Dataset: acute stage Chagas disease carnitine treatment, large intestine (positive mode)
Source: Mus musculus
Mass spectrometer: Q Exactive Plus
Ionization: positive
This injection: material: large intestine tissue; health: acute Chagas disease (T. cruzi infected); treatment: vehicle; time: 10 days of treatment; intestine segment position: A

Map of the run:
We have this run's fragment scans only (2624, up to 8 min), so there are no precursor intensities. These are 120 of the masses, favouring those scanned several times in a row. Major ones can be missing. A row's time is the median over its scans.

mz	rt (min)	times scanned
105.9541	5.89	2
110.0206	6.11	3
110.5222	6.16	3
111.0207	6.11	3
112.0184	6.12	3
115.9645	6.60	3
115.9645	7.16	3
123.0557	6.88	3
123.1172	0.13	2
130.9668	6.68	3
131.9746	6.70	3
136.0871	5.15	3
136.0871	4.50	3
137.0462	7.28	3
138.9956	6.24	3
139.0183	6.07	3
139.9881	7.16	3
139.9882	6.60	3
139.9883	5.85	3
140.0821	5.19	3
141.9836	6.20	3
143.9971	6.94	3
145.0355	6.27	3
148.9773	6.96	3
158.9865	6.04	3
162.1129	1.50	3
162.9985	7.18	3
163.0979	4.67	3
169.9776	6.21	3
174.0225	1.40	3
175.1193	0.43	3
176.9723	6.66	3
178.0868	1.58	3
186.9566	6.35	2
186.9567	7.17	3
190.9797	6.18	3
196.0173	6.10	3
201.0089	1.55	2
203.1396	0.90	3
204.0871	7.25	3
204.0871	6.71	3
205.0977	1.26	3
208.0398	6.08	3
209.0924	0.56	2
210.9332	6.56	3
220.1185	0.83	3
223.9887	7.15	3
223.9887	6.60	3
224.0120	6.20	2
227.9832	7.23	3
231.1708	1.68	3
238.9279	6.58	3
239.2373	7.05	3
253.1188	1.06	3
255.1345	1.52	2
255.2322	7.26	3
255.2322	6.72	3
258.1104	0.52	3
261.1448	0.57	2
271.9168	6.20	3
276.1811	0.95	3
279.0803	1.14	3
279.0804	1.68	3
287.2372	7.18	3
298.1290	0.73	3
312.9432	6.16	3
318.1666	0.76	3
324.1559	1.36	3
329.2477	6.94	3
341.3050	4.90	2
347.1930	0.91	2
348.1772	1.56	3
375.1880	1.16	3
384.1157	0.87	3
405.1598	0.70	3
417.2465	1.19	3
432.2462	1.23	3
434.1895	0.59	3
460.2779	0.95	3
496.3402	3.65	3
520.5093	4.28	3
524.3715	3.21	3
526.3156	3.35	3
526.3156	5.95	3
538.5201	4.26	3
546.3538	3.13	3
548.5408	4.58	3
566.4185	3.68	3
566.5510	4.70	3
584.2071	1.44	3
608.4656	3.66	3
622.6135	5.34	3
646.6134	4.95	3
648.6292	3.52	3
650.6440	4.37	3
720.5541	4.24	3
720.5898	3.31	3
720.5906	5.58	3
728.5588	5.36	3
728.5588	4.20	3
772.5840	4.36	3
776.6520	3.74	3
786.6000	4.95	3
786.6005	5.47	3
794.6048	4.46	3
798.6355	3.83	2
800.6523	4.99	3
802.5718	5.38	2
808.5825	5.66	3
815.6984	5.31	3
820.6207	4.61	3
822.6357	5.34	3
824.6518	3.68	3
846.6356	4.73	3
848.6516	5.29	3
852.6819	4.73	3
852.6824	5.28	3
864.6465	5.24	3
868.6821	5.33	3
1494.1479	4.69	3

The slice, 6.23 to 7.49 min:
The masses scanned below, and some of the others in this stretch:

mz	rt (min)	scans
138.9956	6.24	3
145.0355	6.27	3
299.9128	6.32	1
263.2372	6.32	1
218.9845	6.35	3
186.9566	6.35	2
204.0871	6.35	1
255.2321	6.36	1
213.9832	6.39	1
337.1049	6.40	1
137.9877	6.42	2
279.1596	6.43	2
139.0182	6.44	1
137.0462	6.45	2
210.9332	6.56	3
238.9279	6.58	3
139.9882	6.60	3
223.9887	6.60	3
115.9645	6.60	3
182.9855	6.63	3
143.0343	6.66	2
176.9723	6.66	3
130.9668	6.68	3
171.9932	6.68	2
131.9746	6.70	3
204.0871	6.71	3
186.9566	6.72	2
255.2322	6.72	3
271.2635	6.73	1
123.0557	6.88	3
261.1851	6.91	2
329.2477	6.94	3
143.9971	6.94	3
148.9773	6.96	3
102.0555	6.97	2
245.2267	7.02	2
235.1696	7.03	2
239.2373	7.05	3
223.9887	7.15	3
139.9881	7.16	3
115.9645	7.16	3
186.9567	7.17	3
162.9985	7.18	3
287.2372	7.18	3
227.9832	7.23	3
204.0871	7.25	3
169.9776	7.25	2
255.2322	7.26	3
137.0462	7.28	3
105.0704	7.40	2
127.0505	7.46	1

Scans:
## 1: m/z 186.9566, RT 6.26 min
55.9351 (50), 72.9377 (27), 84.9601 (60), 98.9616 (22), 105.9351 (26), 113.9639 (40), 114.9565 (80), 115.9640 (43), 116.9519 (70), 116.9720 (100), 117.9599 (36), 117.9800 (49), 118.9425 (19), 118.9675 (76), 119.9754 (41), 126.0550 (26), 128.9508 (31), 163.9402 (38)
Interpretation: Reads as inorganic or metal-containing ion.

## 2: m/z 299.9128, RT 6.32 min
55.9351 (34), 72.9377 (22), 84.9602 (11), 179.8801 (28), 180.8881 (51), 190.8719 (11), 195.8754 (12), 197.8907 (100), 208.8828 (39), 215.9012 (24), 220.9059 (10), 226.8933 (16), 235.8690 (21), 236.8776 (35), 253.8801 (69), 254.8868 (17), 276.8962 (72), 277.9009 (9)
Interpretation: Reads as inorganic or metal-containing ion.

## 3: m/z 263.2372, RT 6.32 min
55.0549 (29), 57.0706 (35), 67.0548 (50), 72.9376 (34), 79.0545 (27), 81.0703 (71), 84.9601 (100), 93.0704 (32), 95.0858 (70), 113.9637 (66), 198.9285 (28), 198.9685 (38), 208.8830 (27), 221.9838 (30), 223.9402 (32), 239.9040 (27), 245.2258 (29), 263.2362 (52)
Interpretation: Composition C18H31O+; not identified further.
Peak assignments: m/z 263.2362 precursor | m/z 245.2258 C18H29+ loss of H2O | m/z 95.0858 C7H11+ | m/z 93.0704 C7H9+ | m/z 81.0703 C6H9+ | m/z 79.0545 C6H7+ | m/z 67.0548 C5H7+ | m/z 57.0706 C4H9+ | m/z 55.0549 C4H7+

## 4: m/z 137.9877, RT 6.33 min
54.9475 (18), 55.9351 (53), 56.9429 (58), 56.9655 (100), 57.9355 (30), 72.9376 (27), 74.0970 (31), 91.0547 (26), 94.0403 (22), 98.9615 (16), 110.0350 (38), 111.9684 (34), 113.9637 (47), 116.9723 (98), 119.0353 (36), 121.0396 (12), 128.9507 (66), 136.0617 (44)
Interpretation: Reads as inorganic or metal-containing ion.

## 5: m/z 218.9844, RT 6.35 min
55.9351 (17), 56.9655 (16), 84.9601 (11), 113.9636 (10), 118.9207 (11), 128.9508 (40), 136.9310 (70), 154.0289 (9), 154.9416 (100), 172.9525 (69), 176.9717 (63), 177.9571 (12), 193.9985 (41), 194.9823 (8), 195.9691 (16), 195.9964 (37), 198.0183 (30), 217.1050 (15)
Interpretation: Reads as inorganic or metal-containing ion.

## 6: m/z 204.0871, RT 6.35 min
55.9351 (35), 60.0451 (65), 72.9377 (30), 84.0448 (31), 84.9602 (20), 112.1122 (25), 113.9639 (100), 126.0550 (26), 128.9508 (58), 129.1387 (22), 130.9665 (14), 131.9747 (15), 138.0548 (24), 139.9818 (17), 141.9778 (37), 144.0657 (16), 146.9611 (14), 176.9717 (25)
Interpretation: Composition C8H14NO5+; not identified further. A better scan would help confirm this. Some main peaks are unassigned, so the spectrum may be mixed.

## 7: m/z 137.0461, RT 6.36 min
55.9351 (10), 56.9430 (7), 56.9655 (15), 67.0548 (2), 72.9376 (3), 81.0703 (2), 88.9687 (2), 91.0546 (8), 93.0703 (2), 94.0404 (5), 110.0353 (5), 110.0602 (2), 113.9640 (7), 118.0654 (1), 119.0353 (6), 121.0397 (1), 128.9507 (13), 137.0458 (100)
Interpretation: Composition C5H5N4O+; not identified further.

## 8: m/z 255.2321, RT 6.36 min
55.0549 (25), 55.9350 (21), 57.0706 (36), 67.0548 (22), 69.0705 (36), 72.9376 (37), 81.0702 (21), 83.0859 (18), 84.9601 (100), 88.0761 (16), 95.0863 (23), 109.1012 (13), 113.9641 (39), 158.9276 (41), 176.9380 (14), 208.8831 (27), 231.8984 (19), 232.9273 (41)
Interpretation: Composition C16H31O2+; not identified further. A better scan would help confirm this. Some main peaks are unassigned, so the spectrum may be mixed.

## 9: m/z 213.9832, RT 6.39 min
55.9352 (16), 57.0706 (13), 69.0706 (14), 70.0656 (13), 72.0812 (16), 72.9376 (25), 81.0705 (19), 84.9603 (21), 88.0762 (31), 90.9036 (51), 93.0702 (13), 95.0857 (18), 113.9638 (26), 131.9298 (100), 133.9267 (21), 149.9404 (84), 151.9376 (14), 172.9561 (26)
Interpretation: Reads as inorganic or metal-containing ion. A better scan would help confirm this.

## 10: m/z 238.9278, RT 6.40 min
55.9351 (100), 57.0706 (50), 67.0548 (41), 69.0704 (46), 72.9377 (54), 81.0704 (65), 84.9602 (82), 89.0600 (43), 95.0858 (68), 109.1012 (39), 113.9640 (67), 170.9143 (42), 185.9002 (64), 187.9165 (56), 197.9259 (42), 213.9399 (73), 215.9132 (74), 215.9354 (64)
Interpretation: Reads as inorganic or metal-containing ion. A better scan would help confirm this.

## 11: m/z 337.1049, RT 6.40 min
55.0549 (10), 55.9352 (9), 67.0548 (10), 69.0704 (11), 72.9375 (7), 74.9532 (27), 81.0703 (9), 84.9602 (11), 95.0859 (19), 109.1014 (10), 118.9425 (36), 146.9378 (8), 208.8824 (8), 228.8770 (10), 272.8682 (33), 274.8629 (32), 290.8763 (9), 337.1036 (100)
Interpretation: Ion formula probably C18H18NaO5+. A better scan would help confirm this. Some main peaks are unassigned, so the spectrum may be mixed.

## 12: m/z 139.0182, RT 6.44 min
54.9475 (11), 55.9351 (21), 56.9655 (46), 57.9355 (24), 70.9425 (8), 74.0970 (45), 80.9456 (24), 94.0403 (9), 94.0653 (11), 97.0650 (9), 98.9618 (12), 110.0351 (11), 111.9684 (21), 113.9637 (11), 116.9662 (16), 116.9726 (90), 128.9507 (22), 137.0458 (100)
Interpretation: Reads as inorganic or metal-containing ion. A better scan would help confirm this.

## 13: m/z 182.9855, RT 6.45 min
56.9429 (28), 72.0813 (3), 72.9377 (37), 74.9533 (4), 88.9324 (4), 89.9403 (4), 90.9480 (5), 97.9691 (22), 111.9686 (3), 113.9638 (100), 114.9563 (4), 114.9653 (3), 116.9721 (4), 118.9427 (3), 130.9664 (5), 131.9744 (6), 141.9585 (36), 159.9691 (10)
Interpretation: Reads as inorganic or metal-containing ion.

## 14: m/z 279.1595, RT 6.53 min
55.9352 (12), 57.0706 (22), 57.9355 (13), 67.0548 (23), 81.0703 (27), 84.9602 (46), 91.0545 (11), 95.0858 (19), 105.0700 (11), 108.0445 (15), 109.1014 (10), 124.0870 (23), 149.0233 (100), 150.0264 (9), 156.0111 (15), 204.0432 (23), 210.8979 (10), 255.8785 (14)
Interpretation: Composition C16H23O4+; not identified further.
Candidates for C16H22O4 [M+H]+, with the chance of each: 11% Dibutyl phthalate, CCCCOC(=O)c1ccccc1C(=O)OCCCC | 89% other
Peak assignments: m/z 149.0233 C8H5O3+ | m/z 109.1014 C8H13+ | m/z 105.0700 C8H9+ | m/z 95.0858 C7H11+ | m/z 91.0545 C7H7+ | m/z 81.0703 C6H9+ | m/z 67.0548 C5H7+ | m/z 57.0706 C4H9+

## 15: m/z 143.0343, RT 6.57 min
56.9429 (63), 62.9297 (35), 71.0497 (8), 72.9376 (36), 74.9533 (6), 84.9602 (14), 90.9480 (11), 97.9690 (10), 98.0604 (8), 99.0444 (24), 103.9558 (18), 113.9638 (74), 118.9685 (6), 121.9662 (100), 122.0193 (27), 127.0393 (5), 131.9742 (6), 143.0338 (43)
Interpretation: Ion formula probably C6H7O4+. The call may need more than this one scan. Some main peaks are unassigned, so the spectrum may be mixed.

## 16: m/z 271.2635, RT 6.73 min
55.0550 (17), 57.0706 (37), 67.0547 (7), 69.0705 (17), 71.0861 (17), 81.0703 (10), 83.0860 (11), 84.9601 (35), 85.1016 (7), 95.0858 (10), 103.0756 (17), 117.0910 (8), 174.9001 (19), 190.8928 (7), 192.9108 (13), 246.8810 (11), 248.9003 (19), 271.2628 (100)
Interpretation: C17H35O2+; most likely C17H34O2 as [M+H]+. No structure assigned. Likely class: Fatty Acyls.
Candidates for C17H34O2 [M+H]+, with the chance of each: 6% FA 17:0, CCCCCCCCCCCCCCCCC(=O)O | 5% Methyl hexadecanoate, CCCCCCCCCCCCCCCC(=O)OC | 89% other
Peak assignments: m/z 271.2628 precursor | m/z 117.0910 C6H13O2+ | m/z 103.0756 C5H11O2+ | m/z 95.0858 C7H11+ | m/z 85.1016 C6H13+ | m/z 83.0860 C6H11+ | m/z 81.0703 C6H9+ | m/z 71.0861 C5H11+ | m/z 69.0705 C5H9+ | m/z 67.0547 C5H7+ | m/z 57.0706 C4H9+ | m/z 55.0550 C4H7+

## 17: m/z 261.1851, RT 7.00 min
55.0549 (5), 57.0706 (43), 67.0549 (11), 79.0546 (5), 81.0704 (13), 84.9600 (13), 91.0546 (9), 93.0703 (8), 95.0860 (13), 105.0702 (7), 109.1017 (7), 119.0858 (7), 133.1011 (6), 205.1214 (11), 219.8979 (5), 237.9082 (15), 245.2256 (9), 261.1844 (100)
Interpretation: Composition C17H25O2+; not identified further.
Candidates for C17H24O2 [M+H]+, with the chance of each: 8% CC(=O)c1cc(C(C)(C)C)c(C=O)c(C(C)(C)C)c1 (in silico) | 6% 3-(3,5-ditert-butyl-4-hydroxyphenyl)prop-1-en-1-one, CC(C)(C)c1cc(CC=C=O)cc(C(C)(C)C)c1O | 86% other
Peak assignments: m/z 261.1844 precursor | m/z 133.1011 C10H13+ | m/z 119.0858 C9H11+ | m/z 109.1017 C8H13+ | m/z 105.0702 C8H9+ | m/z 95.0860 C7H11+ | m/z 93.0703 C7H9+ | m/z 91.0546 C7H7+ | m/z 81.0704 C6H9+ | m/z 79.0546 C6H7+ | m/z 67.0549 C5H7+ | m/z 57.0706 C4H9+ | m/z 55.0549 C4H7+

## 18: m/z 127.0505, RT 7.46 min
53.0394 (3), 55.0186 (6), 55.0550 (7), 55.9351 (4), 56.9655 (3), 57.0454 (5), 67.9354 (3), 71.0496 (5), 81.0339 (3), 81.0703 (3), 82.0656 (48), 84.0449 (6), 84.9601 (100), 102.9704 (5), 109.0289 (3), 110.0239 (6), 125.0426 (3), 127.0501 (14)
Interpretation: C5H7N2O2+; most likely C5H6N2O2 as [M+H]+. No structure assigned. Some main peaks are unassigned, so the spectrum may be mixed.

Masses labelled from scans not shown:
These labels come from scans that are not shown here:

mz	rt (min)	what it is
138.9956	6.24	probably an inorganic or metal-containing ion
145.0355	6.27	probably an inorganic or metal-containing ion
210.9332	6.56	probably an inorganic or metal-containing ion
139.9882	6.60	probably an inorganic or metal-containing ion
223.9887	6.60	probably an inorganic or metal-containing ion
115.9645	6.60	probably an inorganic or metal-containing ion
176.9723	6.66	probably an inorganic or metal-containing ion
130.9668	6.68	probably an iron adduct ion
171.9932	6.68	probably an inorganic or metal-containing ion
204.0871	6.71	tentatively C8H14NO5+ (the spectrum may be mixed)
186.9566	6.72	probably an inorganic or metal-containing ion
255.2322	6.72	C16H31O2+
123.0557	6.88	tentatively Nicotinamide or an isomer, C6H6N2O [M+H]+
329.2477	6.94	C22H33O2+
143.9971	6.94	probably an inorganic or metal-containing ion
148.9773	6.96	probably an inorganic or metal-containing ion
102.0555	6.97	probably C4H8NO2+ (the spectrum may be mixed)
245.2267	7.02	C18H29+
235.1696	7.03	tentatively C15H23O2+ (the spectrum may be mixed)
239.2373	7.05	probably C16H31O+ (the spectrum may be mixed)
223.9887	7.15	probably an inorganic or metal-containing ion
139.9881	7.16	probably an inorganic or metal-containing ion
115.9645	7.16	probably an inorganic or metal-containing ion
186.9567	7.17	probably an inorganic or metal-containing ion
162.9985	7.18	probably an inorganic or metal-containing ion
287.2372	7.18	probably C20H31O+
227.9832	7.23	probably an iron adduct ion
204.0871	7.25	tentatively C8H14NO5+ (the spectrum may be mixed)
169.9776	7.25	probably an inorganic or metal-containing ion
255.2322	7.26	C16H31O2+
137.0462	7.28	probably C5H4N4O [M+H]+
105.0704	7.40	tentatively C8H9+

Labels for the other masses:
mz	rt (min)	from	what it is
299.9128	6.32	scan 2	probably an inorganic or metal-containing ion
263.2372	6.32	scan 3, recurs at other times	C18H31O+ (perhaps background, or a peak's tail)
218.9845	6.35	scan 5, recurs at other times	probably an inorganic or metal-containing ion (perhaps background, or a peak's tail)
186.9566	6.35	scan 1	probably an inorganic or metal-containing ion
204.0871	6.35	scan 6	probably C8H14NO5+ (the spectrum may be mixed)
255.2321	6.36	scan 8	probably C16H31O2+ (the spectrum may be mixed)
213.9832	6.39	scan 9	probably an inorganic or metal-containing ion
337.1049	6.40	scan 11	tentatively C18H18NaO5+ (the spectrum may be mixed)
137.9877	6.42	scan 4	probably an inorganic or metal-containing ion
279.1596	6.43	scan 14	C16H23O4+
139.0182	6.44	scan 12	probably an inorganic or metal-containing ion
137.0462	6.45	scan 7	probably C5H5N4O+
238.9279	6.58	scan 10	probably an inorganic or metal-containing ion
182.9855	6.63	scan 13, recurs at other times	probably an inorganic or metal-containing ion (perhaps background, or a peak's tail)
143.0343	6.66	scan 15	tentatively C6H7O4+ (the spectrum may be mixed)
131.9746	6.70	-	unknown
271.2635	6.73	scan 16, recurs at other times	probably C17H34O2 [M+H]+ (perhaps background, or a peak's tail)
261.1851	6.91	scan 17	C17H25O2+
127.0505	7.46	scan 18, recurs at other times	probably C5H6N2O2 [M+H]+ (the spectrum may be mixed) (perhaps background, or a peak's tail)